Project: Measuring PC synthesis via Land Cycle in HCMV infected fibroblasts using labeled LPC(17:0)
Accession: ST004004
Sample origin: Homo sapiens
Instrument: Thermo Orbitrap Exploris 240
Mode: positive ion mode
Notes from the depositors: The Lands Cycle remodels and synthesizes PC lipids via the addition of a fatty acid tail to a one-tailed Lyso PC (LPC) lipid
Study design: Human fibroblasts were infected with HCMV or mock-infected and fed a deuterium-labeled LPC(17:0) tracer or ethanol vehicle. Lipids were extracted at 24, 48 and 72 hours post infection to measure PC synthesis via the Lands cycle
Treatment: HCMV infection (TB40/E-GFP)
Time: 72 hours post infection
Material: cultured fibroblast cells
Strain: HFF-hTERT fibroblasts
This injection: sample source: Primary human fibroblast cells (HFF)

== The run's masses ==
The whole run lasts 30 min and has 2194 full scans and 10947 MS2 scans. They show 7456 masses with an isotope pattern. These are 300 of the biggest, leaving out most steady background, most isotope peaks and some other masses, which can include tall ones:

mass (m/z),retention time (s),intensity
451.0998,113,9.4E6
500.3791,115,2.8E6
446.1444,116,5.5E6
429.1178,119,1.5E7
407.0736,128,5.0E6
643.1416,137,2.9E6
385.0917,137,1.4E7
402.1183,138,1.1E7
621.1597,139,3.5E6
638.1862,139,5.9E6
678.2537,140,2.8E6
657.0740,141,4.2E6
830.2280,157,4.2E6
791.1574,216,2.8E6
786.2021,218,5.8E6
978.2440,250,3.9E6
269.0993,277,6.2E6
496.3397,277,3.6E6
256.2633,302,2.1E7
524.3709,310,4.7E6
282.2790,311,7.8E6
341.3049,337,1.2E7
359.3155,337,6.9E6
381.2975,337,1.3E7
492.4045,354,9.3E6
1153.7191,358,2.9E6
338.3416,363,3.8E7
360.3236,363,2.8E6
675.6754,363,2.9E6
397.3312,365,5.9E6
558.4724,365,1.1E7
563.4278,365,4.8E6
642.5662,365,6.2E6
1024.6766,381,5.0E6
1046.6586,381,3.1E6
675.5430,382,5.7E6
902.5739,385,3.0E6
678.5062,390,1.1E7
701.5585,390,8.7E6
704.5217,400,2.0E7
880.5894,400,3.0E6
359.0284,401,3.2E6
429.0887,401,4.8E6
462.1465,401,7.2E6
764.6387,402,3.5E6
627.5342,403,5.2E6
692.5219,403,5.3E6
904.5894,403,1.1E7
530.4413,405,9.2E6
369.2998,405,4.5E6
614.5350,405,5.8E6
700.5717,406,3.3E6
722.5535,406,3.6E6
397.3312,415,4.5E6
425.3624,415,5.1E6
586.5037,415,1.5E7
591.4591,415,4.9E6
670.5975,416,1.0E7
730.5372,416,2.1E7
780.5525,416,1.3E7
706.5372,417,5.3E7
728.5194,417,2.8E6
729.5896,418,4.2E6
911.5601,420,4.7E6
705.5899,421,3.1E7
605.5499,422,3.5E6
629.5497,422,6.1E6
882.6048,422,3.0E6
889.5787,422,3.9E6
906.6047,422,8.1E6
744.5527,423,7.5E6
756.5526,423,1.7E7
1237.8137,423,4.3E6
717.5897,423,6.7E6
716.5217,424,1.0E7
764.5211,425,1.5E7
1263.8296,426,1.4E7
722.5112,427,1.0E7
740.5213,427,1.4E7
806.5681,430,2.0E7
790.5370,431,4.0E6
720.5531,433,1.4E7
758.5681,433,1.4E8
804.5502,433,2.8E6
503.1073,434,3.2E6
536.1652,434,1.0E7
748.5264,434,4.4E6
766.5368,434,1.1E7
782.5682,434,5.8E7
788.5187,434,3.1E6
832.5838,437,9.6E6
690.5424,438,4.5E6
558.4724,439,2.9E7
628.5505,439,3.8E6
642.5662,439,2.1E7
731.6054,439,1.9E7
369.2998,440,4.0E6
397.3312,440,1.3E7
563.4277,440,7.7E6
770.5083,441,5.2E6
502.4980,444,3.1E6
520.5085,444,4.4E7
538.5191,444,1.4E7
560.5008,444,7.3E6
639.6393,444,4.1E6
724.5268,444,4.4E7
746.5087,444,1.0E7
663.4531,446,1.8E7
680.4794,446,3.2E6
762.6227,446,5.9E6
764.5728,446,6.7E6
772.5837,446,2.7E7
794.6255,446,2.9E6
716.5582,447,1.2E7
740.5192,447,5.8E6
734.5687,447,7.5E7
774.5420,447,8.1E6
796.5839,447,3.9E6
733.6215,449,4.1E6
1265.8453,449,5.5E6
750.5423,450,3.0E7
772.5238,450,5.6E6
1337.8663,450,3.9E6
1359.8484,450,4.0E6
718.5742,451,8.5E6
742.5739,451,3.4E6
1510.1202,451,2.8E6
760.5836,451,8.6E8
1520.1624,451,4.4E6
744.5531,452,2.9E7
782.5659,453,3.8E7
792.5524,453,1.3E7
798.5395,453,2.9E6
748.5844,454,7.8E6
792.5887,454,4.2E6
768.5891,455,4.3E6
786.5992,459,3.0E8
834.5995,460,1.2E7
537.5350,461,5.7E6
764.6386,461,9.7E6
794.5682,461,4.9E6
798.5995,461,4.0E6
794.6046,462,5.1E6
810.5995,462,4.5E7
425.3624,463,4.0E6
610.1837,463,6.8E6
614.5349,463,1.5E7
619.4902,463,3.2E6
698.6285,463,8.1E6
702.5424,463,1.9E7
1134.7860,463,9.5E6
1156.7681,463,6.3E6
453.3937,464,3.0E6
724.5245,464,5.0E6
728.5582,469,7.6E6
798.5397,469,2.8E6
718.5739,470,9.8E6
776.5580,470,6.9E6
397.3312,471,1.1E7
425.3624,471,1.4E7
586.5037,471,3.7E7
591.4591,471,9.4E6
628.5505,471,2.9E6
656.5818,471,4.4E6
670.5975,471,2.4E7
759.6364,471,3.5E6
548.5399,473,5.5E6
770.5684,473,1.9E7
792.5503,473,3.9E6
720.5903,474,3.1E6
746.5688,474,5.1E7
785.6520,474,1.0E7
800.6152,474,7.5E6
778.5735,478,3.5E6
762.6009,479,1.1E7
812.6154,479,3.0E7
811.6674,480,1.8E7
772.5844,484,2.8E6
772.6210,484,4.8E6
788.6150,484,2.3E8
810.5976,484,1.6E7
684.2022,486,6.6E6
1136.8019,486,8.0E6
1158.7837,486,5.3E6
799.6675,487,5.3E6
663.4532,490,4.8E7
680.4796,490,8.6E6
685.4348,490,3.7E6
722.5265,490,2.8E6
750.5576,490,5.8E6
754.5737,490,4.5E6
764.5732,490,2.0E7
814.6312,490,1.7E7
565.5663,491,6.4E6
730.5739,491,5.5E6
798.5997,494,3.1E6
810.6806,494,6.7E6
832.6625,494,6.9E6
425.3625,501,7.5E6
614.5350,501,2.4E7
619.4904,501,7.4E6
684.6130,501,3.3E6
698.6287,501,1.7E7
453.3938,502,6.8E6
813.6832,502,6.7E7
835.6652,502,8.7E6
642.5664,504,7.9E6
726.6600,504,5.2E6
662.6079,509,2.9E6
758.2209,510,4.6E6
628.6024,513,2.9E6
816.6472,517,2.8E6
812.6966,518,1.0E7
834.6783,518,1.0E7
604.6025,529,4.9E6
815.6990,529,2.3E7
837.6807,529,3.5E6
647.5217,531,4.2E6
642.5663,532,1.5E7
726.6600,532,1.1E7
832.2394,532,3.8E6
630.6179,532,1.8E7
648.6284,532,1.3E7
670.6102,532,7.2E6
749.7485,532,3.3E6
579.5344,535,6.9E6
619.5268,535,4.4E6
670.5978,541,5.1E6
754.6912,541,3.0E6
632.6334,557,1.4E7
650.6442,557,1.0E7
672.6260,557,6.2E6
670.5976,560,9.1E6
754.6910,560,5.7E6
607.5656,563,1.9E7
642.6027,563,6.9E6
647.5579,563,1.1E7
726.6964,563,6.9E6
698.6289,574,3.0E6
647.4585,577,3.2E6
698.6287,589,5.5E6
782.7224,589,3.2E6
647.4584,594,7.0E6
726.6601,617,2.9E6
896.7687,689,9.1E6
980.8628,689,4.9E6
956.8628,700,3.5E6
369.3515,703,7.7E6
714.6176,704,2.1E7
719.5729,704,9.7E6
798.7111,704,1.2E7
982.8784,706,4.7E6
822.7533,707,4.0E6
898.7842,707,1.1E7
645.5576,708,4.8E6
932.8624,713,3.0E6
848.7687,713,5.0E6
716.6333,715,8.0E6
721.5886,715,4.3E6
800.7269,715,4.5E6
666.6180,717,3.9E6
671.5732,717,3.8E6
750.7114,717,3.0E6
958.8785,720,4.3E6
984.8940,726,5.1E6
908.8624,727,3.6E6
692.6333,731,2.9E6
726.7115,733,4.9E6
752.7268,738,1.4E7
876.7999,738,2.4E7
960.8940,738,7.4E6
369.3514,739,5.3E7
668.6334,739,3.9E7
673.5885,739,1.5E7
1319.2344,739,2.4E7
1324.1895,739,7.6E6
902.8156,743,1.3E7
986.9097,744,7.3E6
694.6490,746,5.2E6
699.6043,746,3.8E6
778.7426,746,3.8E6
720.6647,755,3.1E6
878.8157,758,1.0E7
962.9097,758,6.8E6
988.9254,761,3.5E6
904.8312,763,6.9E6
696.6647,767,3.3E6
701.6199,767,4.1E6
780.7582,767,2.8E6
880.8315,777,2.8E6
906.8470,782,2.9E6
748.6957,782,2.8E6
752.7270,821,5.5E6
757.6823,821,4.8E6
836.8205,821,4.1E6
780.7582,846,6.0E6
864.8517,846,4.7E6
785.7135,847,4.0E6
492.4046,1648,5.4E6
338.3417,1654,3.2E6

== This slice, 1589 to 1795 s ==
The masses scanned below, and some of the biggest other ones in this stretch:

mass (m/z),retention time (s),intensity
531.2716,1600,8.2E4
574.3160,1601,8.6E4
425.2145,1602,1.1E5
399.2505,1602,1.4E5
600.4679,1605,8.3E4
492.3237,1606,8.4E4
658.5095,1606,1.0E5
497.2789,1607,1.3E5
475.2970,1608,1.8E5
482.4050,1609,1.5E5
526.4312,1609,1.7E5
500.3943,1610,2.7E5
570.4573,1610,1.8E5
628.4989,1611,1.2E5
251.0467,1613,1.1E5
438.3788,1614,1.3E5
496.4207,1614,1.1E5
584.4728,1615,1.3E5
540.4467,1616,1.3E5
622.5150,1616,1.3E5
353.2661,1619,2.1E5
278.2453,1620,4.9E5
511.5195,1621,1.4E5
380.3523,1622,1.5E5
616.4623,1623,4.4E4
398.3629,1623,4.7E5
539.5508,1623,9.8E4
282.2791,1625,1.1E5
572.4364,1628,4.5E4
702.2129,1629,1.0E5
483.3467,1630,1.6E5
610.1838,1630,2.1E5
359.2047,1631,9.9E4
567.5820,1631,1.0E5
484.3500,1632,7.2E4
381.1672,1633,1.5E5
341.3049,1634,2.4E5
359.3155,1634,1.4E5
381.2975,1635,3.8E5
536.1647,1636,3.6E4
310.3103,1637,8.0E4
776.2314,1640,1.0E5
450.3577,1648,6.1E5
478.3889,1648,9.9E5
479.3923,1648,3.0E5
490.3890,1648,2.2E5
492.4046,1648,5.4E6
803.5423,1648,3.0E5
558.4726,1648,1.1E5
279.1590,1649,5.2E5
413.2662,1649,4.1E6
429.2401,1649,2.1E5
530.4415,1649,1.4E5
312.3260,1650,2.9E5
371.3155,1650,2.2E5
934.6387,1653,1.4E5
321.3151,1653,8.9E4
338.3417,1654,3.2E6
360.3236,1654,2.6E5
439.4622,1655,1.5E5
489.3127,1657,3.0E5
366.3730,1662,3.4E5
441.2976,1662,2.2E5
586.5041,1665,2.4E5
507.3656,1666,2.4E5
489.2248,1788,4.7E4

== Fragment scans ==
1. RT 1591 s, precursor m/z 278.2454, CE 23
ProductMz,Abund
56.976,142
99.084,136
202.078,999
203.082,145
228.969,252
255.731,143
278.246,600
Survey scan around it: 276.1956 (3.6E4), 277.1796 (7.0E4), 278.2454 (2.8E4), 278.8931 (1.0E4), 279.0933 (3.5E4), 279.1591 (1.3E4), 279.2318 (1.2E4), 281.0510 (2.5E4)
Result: Ion formula probably C16H33NNaO+. This ion alone may not settle the call. Some main peaks are unassigned, so the spectrum may be mixed.

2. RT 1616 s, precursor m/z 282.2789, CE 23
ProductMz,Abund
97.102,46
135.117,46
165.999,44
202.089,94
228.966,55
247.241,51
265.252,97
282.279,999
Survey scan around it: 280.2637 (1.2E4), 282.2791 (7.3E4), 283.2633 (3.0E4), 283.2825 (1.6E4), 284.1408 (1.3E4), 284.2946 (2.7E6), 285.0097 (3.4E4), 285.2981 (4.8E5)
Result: Composition C18H36NO+; not identified further.
Fragment ions:
  97.102 C7H13+
  135.117 C10H15+
  247.241 C18H31+ (loss of H2O + NH3)
  265.252 C18H33O+ (loss of NH3)
  282.279 C18H36NO+ (precursor)

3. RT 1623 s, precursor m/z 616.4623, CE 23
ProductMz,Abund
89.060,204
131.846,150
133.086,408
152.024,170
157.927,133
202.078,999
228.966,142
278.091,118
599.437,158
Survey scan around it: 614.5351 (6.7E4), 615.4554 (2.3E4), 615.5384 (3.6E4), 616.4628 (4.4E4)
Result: Ion formula probably C30H66NO11+.

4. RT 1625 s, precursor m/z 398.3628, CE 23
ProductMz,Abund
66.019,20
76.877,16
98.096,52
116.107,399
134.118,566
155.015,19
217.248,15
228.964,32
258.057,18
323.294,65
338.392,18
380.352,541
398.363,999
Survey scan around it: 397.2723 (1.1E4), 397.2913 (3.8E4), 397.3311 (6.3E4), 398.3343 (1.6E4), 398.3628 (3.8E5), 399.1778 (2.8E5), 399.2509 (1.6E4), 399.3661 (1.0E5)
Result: Tentatively the lipid FA 18:1 amide of diisopropanolamine (C24H47NO3, [M+H]+).
Fragment ions:
  98.096 C6H12N+
  116.107 C6H14NO+
  134.118 C6H16NO2+
  323.294 C21H39O2+ (loss of C3H9NO)
  380.352 C24H46NO2+ (loss of H2O)
  398.363 C24H48NO3+ (precursor)

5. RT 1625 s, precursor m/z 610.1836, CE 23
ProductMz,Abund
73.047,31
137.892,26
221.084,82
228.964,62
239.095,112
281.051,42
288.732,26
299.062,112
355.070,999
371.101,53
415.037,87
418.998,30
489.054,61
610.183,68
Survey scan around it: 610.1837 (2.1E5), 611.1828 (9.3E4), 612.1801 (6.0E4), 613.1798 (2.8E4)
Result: Likely siloxane background ion.

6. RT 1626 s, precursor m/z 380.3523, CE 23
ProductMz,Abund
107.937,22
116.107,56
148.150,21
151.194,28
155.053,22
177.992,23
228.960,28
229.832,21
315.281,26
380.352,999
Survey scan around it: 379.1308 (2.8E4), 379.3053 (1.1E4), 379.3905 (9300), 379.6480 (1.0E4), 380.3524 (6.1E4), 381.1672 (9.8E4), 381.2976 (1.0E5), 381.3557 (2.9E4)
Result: Ion formula probably C24H46NO2+. A better scan would help confirm this.

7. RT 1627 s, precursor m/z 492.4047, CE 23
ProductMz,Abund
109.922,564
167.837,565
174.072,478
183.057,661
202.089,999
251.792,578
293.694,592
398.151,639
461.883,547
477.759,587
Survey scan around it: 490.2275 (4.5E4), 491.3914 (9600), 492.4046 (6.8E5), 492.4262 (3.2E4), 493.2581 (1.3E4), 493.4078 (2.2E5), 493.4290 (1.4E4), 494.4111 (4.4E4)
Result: Ion formula probably C30H54NO4+. A better scan would help confirm this. Some main peaks are unassigned, so the spectrum may be mixed.

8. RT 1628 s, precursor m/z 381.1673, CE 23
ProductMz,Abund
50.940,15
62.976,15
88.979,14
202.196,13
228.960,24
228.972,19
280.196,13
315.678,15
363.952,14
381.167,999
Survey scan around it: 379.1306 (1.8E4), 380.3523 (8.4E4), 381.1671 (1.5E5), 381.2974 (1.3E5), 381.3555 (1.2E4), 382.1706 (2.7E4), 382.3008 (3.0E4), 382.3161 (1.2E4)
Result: Ion formula probably C21H26NaO5+.

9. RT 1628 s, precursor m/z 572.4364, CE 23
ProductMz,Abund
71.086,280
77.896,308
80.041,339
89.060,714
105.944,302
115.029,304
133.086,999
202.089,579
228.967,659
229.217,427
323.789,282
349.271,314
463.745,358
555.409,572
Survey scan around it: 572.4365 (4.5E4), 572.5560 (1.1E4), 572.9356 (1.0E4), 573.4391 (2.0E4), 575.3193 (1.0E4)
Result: Ion formula probably C28H62NO10+. Some main peaks are unassigned, so the spectrum may be mixed.

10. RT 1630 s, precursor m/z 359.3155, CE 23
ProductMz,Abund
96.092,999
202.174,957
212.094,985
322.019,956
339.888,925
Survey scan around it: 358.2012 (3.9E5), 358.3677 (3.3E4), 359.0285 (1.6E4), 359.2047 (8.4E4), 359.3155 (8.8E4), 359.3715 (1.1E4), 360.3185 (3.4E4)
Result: Ion formula probably C21H43O4+. This ion alone may not settle the call. Some main peaks are unassigned, so the spectrum may be mixed. The spectrum may be mixed.

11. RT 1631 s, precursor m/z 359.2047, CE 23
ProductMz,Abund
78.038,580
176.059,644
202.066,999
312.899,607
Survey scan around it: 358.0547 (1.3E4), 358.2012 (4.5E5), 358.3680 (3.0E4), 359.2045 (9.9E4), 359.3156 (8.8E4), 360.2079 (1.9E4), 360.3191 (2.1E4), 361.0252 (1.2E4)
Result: Ion formula probably C21H28NO4+. What was isolated is the M+1 isotope of that ion.

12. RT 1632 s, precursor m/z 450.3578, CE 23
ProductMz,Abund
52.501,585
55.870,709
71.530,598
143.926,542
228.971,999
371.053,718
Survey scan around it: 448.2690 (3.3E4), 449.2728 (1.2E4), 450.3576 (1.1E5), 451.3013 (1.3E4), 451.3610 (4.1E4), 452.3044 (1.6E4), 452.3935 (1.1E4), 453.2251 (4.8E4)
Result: Ion formula probably C27H48NO4+. Some main peaks are unassigned, so the spectrum may be mixed.

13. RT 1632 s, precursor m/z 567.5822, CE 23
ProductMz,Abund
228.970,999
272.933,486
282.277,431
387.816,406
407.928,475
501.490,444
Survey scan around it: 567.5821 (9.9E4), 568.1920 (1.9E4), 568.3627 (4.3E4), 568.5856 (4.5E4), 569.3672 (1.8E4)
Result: Likely inorganic or metal-containing ion.

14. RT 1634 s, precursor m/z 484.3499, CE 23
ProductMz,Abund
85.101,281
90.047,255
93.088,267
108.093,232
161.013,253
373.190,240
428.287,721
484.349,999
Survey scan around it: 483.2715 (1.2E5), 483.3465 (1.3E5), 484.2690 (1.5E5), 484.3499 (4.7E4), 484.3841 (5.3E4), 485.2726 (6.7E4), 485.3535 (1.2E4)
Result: Ion formula probably C31H47O4+. What was isolated is the M+1 isotope of that ion. The spectrum may be mixed.

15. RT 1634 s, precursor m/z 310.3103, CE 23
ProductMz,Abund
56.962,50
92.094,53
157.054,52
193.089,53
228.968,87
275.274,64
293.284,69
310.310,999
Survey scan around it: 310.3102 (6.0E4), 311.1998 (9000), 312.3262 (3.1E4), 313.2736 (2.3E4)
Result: Ion formula probably C20H40NO+.

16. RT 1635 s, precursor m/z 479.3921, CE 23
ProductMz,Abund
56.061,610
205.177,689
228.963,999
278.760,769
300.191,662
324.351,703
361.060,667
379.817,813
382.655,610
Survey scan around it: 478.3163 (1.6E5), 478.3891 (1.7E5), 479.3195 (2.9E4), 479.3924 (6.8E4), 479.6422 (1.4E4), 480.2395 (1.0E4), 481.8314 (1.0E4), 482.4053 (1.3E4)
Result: Ion formula probably C29H52NO4+. What was isolated is the M+1 isotope of that ion.

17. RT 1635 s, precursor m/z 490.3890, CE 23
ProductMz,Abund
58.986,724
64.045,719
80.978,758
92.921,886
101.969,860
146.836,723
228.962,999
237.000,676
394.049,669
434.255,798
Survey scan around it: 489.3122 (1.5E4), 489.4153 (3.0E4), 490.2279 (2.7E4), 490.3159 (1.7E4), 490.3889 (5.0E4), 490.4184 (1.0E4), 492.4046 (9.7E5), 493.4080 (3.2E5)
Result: Ion formula probably C30H52NO4+. The spectrum may be mixed.

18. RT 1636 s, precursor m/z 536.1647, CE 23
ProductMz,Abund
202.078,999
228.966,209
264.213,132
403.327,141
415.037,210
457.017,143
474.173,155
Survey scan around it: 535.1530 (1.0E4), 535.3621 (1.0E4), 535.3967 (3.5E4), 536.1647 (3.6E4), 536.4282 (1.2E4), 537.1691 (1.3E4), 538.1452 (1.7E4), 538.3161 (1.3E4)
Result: Likely siloxane background ion. A better scan would help confirm this.

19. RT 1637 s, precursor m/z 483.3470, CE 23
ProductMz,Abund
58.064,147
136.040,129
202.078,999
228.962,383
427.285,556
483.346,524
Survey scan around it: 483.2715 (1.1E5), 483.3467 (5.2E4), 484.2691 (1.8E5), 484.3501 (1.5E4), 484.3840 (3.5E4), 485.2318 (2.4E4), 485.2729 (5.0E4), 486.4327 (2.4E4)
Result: Ion formula probably C31H47O4+. A better scan would help confirm this. The spectrum may be mixed.
Fragment ions:
  202.078 C16H10+•
  427.285 C27H39O4+ (loss of C4H8)
  483.346 C31H47O4+ (precursor)

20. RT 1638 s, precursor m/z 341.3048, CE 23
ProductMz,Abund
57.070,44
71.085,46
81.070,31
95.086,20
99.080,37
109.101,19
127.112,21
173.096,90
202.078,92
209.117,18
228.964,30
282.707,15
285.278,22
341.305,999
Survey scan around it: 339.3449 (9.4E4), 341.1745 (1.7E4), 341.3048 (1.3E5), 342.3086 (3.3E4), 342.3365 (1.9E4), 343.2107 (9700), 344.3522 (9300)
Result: Composition C21H41O3+; not identified further. A better scan would help confirm this.

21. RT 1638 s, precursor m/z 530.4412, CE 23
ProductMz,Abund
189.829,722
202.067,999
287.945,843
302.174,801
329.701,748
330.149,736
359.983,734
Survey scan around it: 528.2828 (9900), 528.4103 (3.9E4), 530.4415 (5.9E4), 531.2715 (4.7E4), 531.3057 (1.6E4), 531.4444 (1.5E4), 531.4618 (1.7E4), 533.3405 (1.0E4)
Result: Ion formula probably C30H60NO6+. A better scan would help confirm this. Some main peaks are unassigned, so the spectrum may be mixed.

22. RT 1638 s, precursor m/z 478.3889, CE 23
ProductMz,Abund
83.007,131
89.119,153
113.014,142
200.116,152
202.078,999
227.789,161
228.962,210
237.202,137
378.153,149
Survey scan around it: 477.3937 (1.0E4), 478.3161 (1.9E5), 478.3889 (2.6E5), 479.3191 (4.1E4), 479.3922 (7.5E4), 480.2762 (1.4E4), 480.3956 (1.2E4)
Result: Ion formula probably C29H52NO4+. Some main peaks are unassigned, so the spectrum may be mixed.

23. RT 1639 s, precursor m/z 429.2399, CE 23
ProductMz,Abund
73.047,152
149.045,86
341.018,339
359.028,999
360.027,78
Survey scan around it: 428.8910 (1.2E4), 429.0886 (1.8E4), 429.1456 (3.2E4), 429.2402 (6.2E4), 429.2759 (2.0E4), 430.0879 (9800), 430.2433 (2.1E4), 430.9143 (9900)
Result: Likely siloxane background ion. The spectrum may be mixed.

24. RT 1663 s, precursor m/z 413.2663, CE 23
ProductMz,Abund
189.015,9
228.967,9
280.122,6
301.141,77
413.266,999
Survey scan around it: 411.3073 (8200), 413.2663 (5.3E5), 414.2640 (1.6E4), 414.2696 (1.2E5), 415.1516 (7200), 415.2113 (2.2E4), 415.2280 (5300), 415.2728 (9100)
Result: [M+Na]+ of C24H38O4; a weak lead is Dioctyl Phthalate, CCCCCCCCOC(=O)c1ccccc1C(=O)OCCCCCCCC or something close to it. Likely class: Benzene and substituted derivatives.
Candidates for C24H38O4 [M+Na]+, with the chance of each:
  0.48 Dioctyl Phthalate, CCCCCCCCOC(=O)c1ccccc1C(=O)OCCCCCCCC
  0.16 Diisooctyl phthalate, CC(C)CCCCCOC(=O)c1ccccc1C(=O)OCCCCCC(C)C
  0.03 CCCCCCC(C)OC(=O)c1ccccc1C(=O)OC(C)CCCCCC
  0.33 not listed
Fragment ions:
  189.015 C8H6NaO4+
  301.141 C16H22NaO4+
  413.266 C24H38NaO4+ (precursor)

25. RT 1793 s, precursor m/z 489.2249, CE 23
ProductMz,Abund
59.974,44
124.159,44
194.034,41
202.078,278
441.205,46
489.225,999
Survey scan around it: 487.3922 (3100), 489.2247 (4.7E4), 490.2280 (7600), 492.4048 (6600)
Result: Formula candidates: C23H38O9P+, score 0.14.

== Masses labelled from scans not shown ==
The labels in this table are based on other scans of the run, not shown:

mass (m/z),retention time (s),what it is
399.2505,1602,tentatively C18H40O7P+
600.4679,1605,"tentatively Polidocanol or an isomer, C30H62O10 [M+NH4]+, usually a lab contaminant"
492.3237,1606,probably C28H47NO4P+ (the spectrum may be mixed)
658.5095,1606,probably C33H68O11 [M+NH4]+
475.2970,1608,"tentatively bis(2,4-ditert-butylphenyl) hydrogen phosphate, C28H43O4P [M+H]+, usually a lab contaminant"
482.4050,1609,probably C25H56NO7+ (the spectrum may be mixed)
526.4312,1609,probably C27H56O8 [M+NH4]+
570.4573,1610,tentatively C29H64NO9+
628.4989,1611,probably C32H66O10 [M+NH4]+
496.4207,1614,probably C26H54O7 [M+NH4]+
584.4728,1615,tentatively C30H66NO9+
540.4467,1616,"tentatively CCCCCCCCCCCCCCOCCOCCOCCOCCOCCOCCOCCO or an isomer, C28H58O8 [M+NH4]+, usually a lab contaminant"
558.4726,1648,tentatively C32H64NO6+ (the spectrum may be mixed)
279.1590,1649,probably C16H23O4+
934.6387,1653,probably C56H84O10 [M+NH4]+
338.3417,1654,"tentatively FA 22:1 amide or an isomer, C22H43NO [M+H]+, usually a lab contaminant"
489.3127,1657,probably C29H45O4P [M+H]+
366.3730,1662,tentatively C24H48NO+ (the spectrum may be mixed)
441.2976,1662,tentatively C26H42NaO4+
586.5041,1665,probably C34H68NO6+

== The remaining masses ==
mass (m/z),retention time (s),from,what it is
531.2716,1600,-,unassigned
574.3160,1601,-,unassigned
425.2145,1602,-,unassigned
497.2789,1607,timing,"probably [M+Na]+ of the molecule that gives 475.2970 (C28H43O4P), usually a lab contaminant"
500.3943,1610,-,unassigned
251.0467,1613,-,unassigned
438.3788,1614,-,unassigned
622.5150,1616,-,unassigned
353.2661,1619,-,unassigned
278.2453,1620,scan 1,tentatively C16H33NNaO+ (the spectrum may be mixed)
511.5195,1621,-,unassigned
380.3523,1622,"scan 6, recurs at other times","tentatively C24H46NO2+ (perhaps background, or a peak's tail)"
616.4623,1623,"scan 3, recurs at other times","tentatively C30H66NO11+ (perhaps background, or a peak's tail)"
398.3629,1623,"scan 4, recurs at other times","tentatively FA 18:1 amide of diisopropanolamine, C24H47NO3 [M+H]+, usually a lab contaminant (perhaps background, or a peak's tail)"
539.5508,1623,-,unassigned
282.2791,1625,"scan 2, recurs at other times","C18H36NO+ (perhaps background, or a peak's tail)"
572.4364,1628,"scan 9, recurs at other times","tentatively C28H62NO10+ (the spectrum may be mixed) (perhaps background, or a peak's tail)"
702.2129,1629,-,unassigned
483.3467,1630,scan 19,tentatively C31H47O4+ (the spectrum may be mixed)
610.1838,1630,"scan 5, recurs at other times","probably a siloxane background ion (perhaps background, or a peak's tail)"
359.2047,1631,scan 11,perhaps an isotope peak of C21H28NO4+
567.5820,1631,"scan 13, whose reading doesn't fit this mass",unassigned
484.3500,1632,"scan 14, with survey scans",probably an isotope peak of 483.3467
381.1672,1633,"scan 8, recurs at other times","tentatively C21H26NaO5+ (perhaps background, or a peak's tail)"
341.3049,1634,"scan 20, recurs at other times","probably C21H41O3+ (perhaps background, or a peak's tail)"
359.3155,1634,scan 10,tentatively C21H43O4+ (the spectrum may be mixed)
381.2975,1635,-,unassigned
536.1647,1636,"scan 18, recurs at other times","probably a siloxane background ion (perhaps background, or a peak's tail)"
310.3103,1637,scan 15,tentatively C20H40NO+
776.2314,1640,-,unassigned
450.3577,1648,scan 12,tentatively C27H48NO4+ (the spectrum may be mixed)
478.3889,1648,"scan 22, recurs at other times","tentatively C29H52NO4+ (the spectrum may be mixed) (perhaps background, or a peak's tail)"
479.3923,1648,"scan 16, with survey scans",probably an isotope peak of 478.3889
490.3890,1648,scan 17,tentatively C30H52NO4+ (the spectrum may be mixed)
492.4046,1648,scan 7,tentatively C30H54NO4+ (the spectrum may be mixed)
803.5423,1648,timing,"probably [2M+Na]+ of the molecule that gives 413.2662 (tentatively Dioctyl Phthalate or an isomer), usually a lab contaminant"
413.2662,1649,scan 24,"tentatively Dioctyl Phthalate or an isomer, C24H38O4 [M+Na]+, usually a lab contaminant"
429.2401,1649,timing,"probably [M+K]+ of the molecule that gives 413.2662 (tentatively Dioctyl Phthalate or an isomer), usually a lab contaminant"
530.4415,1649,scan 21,tentatively C30H60NO6+ (the spectrum may be mixed)
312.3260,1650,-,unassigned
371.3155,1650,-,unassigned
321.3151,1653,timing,"probably [M+H-NH3]+ of the molecule that gives 338.3417 (tentatively FA 22:1 amide or an isomer), usually a lab contaminant"
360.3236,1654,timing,"probably [M+Na]+ of the molecule that gives 338.3417 (tentatively FA 22:1 amide or an isomer), usually a lab contaminant"
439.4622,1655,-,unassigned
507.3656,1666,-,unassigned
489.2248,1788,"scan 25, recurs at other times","unassigned (perhaps background, or a peak's tail)"

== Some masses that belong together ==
- At 1608 s, 2 masses probably come from one molecule, tentatively bis(2,4-ditert-butylphenyl) hydrogen phosphate (C28H43O4P), usually a lab contaminant: 475.2970 [M+H]+ and 497.2789 [M+Na]+.
- At 1649 s, 3 masses probably come from one molecule, tentatively Dioctyl Phthalate or an isomer (C24H38O4), usually a lab contaminant: 413.2662 [M+Na]+, 429.2401 [M+K]+ and 803.5423 [2M+Na]+.
- At 1654 s, 3 masses probably come from one molecule, tentatively FA 22:1 amide or an isomer (C22H43NO), usually a lab contaminant: 338.3417 [M+H]+, 360.3236 [M+Na]+ and 321.3151 [M+H-NH3]+.